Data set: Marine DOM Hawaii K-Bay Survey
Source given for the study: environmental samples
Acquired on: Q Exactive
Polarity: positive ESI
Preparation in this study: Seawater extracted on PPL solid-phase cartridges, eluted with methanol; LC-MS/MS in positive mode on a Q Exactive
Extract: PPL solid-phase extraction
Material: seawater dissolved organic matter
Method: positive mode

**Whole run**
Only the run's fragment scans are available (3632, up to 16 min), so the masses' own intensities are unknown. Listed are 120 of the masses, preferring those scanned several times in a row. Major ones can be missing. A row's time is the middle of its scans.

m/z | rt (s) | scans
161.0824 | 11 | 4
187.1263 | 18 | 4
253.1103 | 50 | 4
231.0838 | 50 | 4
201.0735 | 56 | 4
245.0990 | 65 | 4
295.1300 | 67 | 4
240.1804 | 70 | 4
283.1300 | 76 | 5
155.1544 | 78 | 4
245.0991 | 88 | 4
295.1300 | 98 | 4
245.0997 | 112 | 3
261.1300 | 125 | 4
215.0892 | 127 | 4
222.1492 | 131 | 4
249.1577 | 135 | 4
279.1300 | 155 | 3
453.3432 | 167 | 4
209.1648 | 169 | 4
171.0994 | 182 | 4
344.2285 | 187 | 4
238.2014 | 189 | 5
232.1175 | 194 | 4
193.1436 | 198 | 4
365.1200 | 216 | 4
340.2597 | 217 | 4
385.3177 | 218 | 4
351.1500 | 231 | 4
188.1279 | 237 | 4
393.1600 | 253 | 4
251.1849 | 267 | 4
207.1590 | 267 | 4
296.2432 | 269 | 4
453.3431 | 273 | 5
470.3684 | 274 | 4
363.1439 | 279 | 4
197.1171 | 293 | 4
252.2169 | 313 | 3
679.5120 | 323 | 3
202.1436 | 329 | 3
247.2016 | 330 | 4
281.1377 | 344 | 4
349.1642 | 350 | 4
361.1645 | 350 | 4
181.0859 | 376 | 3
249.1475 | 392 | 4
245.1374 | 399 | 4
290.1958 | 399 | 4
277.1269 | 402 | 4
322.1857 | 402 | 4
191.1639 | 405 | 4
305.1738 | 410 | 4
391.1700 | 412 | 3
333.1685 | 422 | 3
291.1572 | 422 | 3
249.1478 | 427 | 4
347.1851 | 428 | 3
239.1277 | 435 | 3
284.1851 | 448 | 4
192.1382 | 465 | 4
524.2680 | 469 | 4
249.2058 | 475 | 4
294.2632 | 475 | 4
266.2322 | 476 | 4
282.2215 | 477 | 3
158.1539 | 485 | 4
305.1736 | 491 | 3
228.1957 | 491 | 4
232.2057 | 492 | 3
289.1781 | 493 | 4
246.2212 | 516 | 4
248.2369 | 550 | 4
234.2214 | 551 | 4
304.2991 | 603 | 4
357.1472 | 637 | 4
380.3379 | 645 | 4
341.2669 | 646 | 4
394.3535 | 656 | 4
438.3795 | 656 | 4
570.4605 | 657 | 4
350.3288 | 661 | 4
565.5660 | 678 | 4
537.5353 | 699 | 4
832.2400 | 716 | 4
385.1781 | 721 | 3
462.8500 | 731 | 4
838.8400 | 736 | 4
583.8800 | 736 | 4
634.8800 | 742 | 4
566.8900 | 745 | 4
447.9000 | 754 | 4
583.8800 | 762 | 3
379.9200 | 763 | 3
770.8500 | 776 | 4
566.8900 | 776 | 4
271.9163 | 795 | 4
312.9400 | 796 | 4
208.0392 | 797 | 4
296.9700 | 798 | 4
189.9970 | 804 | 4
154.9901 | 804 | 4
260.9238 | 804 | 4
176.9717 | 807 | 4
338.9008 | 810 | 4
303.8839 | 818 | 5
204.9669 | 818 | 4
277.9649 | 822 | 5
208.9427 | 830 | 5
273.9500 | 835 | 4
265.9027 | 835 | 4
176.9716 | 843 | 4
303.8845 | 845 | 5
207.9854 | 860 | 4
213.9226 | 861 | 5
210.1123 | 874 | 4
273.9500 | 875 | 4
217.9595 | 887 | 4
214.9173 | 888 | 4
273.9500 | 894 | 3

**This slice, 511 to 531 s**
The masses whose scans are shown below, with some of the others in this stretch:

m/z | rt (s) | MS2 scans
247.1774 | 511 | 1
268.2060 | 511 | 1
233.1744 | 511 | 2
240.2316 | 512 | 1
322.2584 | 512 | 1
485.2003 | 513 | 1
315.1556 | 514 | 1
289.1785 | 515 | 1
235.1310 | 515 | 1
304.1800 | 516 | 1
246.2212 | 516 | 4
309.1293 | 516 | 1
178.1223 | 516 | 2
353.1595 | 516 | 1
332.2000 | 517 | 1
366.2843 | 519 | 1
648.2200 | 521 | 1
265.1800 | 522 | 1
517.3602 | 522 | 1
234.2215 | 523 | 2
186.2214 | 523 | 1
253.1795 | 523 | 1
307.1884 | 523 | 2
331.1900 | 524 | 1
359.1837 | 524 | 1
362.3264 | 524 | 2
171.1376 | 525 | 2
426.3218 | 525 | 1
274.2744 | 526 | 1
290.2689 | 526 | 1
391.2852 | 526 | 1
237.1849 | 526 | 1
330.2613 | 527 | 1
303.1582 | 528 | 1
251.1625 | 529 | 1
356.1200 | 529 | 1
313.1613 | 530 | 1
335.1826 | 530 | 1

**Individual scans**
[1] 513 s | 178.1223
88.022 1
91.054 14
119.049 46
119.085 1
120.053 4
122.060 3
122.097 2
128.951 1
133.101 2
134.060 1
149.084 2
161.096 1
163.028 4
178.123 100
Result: Ion formula C11H16NO+; adduct and structure open.
Ranked candidates for C11H16NO [M]+: trimethyl(phenacyl)azanium, C[N+](C)(C)CC(=O)c1ccccc1 (0.15); (2-formylphenyl)methyl-trimethylazanium, C[N+](C)(C)Cc1ccccc1C=O (0.05); not listed (0.80)
Peaks: 178.123 C11H16NO+ precursor; 122.097 C8H12N+ (C3H4O lost); 122.060 C7H8NO+ (C4H8 lost); 119.049 C8H7O+ (C3H9N lost); 91.054 C7H7+ (C4H9NO lost)

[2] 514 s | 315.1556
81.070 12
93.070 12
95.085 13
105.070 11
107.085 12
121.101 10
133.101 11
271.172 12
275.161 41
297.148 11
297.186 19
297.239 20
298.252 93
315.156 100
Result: Tentative composition C17H24NaO4+.

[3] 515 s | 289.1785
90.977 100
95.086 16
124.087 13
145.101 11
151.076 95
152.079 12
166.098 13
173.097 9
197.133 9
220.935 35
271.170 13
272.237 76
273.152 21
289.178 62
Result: Ion formula C18H25O3+; adduct and structure open.

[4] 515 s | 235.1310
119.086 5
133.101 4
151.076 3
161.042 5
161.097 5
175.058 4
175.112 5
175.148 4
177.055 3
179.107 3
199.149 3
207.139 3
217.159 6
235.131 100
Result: Ion formula C14H19O3+; adduct and structure open.
Peaks: 235.131 C14H19O3+ precursor; 207.139 C13H19O2+ (CO lost); 179.107 C11H15O2+ (C3H4O lost); 177.055 C10H9O3+ (C4H10 lost); 175.112 C12H15O+ (C2H4O2 lost); 161.097 C11H13O+ (C3H6O2 lost); 151.076 C9H11O2+ (C5H8O lost); 133.101 C10H13+; 119.086 C9H11+

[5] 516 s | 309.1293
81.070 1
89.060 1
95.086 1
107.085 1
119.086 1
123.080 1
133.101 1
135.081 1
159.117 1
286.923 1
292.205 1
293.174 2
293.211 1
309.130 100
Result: Tentative composition C14H22NaO6+. A better scan would help confirm this.
Peaks: 309.130 C14H22NaO6+ precursor; 159.117 C12H15+; 135.081 C9H11O+; 133.101 C10H13+; 123.080 C8H11O+; 119.086 C9H11+; 107.085 C8H11+; 95.086 C7H11+; 89.060 C4H9O2+; 81.070 C6H9+

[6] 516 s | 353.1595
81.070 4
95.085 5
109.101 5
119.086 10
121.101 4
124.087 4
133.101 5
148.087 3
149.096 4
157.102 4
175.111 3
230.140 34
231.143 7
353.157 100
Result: By mass alone: 157.102 C12H13+, 133.101 C10H13+, 121.101 C9H13+, 119.086 C9H11+, 109.101 C8H13+, 95.085 C7H11+, 81.070 C6H9+. No confident formula. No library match.

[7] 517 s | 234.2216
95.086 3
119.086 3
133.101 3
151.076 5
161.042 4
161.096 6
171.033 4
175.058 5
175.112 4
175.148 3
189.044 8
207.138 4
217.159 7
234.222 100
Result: Tentative composition C16H28N+. This spectrum alone may not be enough to confirm it.

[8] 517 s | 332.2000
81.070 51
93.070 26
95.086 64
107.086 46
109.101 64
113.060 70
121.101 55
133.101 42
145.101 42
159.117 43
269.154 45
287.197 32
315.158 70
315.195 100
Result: By mass alone: 159.117 C12H15+, 145.101 C11H13+, 133.101 C10H13+, 121.101 C9H13+, 109.101 C8H13+, 107.086 C8H11+, 95.086 C7H11+, 93.070 C7H9+, 81.070 C6H9+. No confident formula. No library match.

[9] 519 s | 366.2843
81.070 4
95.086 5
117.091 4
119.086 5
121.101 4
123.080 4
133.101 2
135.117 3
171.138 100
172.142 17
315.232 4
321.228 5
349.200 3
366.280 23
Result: Tentatively 2-[2-[2-(2-ethoxyethoxy)ethoxy]ethoxy]ethyl octanoate, CCCCCCCC(=O)OCCOCCOCCOCCOCC or a related isomer (C18H36O6, [M+NH4]+). Likely class: Fatty Acyls.
Ranked candidates for C18H36O6 [M+NH4]+: 2-[2-[2-(2-ethoxyethoxy)ethoxy]ethoxy]ethyl octanoate, CCCCCCCC(=O)OCCOCCOCCOCCOCC (0.35); CCCCC(CC)C(=O)OCCOCCOCCOCCOCC (0.05); not listed (0.60)
Peaks: 321.228 C16H33O6+ (C2H7N lost); 171.138 C10H19O2+; 123.080 C8H11O+; 119.086 C9H11+; 117.091 C6H13O2+; 95.086 C7H11+; 81.070 C6H9+

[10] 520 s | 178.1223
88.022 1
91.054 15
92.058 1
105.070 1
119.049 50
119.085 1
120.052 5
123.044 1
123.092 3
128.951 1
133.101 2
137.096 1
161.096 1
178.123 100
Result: Ion formula C11H16NO+; adduct and structure open.
Peaks: 178.123 C11H16NO+ precursor; 119.049 C8H7O+ (C3H9N lost); 91.054 C7H7+ (C4H9NO lost)

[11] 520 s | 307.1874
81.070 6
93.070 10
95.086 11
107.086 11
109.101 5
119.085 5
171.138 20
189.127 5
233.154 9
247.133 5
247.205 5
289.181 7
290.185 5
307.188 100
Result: Likely formula C16H28O4 ([M+Na]+, ion C16H28NaO4+). A better scan would help confirm this.
Peaks: 307.188 C16H28NaO4+ precursor; 233.154 C15H21O2+; 189.127 C13H17O+; 171.138 C10H19O2+; 119.085 C9H11+; 109.101 C8H13+; 107.086 C8H11+; 95.086 C7H11+; 93.070 C7H9+; 81.070 C6H9+

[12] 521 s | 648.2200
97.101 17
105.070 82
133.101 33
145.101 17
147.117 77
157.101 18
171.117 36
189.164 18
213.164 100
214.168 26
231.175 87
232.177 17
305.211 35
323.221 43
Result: By mass alone: 171.117 C13H15+, 157.101 C12H13+, 147.117 C11H15+, 145.101 C11H13+, 133.101 C10H13+, 105.070 C8H9+, 97.101 C7H13+. No confident formula. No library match.

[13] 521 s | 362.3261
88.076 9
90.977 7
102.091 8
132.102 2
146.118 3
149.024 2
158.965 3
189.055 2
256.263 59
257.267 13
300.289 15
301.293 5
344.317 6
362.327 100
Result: Tentatively CCCCCCCCCCCCN(CCOCCO)CCOCCO or a related isomer (C20H43NO4, [M+H]+).
Peaks: 362.327 C20H44NO4+ precursor; 344.317 C20H42NO3+ (H2O lost); 300.289 C18H38NO2+ (C2H6O2 lost); 256.263 C16H34NO+; 146.118 C7H16NO2+; 102.091 C5H12NO+; 88.076 C4H10NO+

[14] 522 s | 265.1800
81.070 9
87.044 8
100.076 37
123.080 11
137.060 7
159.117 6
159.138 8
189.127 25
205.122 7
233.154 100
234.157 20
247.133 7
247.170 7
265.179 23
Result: Ion formula C16H25O3+; adduct and structure open.
Peaks: 265.179 C16H25O3+ precursor; 247.170 C16H23O2+ (H2O lost); 233.154 C15H21O2+ (CH4O lost); 205.122 C13H17O2+ (C3H8O lost); 189.127 C13H17O+ (C3H8O2 lost); 159.138 C9H19O2+; 159.117 C12H15+; 137.060 C8H9O2+; 123.080 C8H11O+; 87.044 C4H7O2+; 81.070 C6H9+

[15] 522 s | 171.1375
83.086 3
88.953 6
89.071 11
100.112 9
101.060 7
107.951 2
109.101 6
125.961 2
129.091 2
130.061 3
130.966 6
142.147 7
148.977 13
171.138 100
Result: Likely formula C10H18O2 ([M+H]+, ion C10H19O2+).

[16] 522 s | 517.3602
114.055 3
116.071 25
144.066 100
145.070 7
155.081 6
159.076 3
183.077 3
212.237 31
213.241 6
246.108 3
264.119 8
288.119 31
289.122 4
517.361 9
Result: By mass alone: 144.066 C6H10NO3+, 116.071 C5H10NO2+. No confident formula. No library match.

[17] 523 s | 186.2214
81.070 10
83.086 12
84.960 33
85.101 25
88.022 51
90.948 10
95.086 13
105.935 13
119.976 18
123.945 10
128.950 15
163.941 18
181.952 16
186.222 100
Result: Ion formula C12H28N+; adduct and structure open. A better scan would help confirm this.

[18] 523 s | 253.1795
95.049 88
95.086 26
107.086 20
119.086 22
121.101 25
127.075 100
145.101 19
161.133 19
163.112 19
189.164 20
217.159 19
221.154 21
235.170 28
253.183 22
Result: Likely formula C15H24O3 ([M+H]+, ion C15H25O3+).
Peaks: 253.183 C15H25O3+ precursor; 235.170 C15H23O2+ (H2O lost); 221.154 C14H21O2+ (CH4O lost); 217.159 C15H21O+ (2 H2O lost); 189.164 C14H21+ (CH2O2 + H2O lost); 163.112 C11H15O+ (C4H10O2 lost); 161.133 C12H17+ (C3H8O3 lost); 127.075 C7H11O2+; 121.101 C9H13+; 119.086 C9H11+; 107.086 C8H11+; 95.086 C7H11+; 95.049 C6H7O+

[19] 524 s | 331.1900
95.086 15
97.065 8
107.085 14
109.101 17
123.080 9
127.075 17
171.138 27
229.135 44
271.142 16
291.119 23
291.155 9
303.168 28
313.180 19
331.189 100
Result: Ion formula C20H27O4+; adduct and structure open.
Peaks: 331.189 C20H27O4+ precursor; 313.180 C20H25O3+ (H2O lost); 171.138 C10H19O2+; 127.075 C7H11O2+; 123.080 C8H11O+; 109.101 C8H13+; 107.085 C8H11+; 97.065 C6H9O+; 95.086 C7H11+

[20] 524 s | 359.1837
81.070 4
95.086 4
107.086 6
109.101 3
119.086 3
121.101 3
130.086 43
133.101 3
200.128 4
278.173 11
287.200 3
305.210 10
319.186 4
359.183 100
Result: Tentative composition C21H27O5+. A better scan would help confirm this.

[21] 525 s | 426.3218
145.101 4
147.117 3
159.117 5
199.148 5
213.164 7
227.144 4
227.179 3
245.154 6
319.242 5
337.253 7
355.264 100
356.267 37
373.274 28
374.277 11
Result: [M+NH4]+, C24H40O5, CC(CCC(=O)O)C1CCC2C3C(O)CC4CC(O)CCC4(C)C3CC(O)C12C, cholic acid [level 2].
Peaks: 373.274 C24H37O3+ (2 H2O + NH3 lost); 355.264 C24H35O2+; 337.253 C24H33O+; 227.179 C17H23+; 227.144 C16H19O+; 213.164 C16H21+; 199.148 C15H19+; 159.117 C12H15+; 147.117 C11H15+; 145.101 C11H13+

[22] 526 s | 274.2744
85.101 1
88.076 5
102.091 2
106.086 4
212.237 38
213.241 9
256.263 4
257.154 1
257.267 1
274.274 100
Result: Tentatively Lauryldiethanolamine, CCCCCCCCCCCCN(CCO)CCO or a related isomer (C16H35NO2, [M+H]+). Likely class: Organonitrogen compounds.
Peaks: 274.274 C16H36NO2+ precursor; 256.263 C16H34NO+ (H2O lost); 212.237 C14H30N+ (C2H6O2 lost); 106.086 C4H12NO2+; 102.091 C5H12NO+; 88.076 C4H10NO+

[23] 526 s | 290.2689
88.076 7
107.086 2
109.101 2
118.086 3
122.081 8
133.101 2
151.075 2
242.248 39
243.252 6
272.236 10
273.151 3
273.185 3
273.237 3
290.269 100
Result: Tentative composition C16H36NO3+.
Peaks: 290.269 C16H36NO3+ precursor; 242.248 C15H32NO+ (CH4O2 lost); 133.101 C10H13+; 122.081 C4H12NO3+; 118.086 C5H12NO2+; 109.101 C8H13+; 107.086 C8H11+; 88.076 C4H10NO+

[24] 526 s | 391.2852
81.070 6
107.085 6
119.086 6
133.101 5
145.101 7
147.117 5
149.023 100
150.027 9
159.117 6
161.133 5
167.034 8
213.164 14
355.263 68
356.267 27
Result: Ion formula C24H39O4+; adduct and structure open.
Peaks: 355.263 C24H35O2+ (2 H2O lost); 213.164 C16H21+; 167.034 C8H7O4+; 161.133 C12H17+; 159.117 C12H15+; 149.023 C8H5O3+; 147.117 C11H15+; 145.101 C11H13+; 133.101 C10H13+; 119.086 C9H11+; 107.085 C8H11+; 81.070 C6H9+

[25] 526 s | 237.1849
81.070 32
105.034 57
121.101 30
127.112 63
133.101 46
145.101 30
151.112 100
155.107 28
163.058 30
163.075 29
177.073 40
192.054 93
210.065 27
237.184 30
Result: Likely formula C15H24O2 ([M+H]+, ion C15H25O2+).
Peaks: 237.184 C15H25O2+ precursor; 155.107 C9H15O2+ (C6H10 lost); 151.112 C10H15O+ (C5H10O lost); 133.101 C10H13+; 127.112 C8H15O+; 121.101 C9H13+; 105.034 C7H5O+; 81.070 C6H9+

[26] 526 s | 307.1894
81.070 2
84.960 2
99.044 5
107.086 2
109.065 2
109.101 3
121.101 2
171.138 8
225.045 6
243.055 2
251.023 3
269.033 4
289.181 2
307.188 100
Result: Ion formula C18H27O4+; adduct and structure open.
Peaks: 307.188 C18H27O4+ precursor; 289.181 C18H25O3+ (H2O lost); 171.138 C10H19O2+; 121.101 C9H13+; 109.101 C8H13+; 109.065 C7H9O+; 107.086 C8H11+; 99.044 C5H7O2+; 81.070 C6H9+

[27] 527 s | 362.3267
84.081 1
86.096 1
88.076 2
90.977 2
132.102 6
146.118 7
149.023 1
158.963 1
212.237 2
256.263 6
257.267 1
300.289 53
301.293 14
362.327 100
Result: Likely formula C20H43NO4 ([M+H]+, ion C20H44NO4+). Likely class: Organonitrogen compounds.
Ranked candidates for C20H43NO4 [M+H]+: CCCCCCCCCCCCN(CCOCCO)CCOCCO (0.36); not listed (0.64)
Peaks: 362.327 C20H44NO4+ precursor; 300.289 C18H38NO2+ (C2H6O2 lost); 256.263 C16H34NO+; 146.118 C7H16NO2+; 132.102 C6H14NO2+

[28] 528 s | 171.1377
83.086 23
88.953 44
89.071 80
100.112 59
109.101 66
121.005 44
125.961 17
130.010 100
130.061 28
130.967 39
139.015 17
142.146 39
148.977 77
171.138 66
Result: Likely formula C10H18O2 ([M+H]+, ion C10H19O2+). Much of the strong signal is not assigned to this ion.

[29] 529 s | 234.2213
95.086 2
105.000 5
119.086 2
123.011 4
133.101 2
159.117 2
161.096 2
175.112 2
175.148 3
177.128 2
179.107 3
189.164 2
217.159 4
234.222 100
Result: Tentative composition C16H28N+.

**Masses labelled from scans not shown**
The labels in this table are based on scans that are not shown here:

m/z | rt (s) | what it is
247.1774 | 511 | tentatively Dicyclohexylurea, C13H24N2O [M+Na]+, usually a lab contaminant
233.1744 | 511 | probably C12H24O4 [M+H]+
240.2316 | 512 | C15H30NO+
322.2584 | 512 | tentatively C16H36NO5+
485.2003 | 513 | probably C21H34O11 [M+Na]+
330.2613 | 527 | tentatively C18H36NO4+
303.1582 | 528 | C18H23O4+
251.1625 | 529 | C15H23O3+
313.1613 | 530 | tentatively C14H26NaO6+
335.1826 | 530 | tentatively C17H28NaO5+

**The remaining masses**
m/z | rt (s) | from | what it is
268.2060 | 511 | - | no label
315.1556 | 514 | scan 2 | tentatively C17H24NaO4+
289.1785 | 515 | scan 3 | probably C18H25O3+
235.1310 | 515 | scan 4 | C14H19O3+
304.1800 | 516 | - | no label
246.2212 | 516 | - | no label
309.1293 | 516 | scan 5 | tentatively C14H22NaO6+
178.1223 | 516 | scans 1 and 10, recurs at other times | C11H16NO+ (perhaps background, or a peak's tail)
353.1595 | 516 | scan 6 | no label
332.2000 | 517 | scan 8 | no label
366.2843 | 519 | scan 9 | tentatively 2-[2-[2-(2-ethoxyethoxy)ethoxy]ethoxy]ethyl octanoate or an isomer, C18H36O6 [M+NH4]+, usually a lab contaminant
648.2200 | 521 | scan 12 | no label
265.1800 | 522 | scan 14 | C16H25O3+
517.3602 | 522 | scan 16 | no label
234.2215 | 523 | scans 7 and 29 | tentatively C16H28N+
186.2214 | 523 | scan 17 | probably C12H28N+
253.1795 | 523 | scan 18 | probably C15H24O3 [M+H]+
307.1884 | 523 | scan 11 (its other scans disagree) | probably C16H28O4 [M+Na]+
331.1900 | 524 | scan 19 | C20H27O4+
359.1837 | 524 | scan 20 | tentatively C21H27O5+
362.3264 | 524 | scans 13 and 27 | tentatively CCCCCCCCCCCCN(CCOCCO)CCOCCO or an isomer, C20H43NO4 [M+H]+, usually a lab contaminant
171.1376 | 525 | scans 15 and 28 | probably C10H18O2 [M+H]+
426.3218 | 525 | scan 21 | putatively cholic acid, C24H40O5 [M+NH4]+
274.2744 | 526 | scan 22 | tentatively Lauryldiethanolamine or an isomer, C16H35NO2 [M+H]+, usually a lab contaminant
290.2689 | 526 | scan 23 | tentatively C16H36NO3+
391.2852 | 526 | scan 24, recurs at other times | C24H39O4+ (perhaps background, or a peak's tail)
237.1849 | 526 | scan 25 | probably C15H24O2 [M+H]+
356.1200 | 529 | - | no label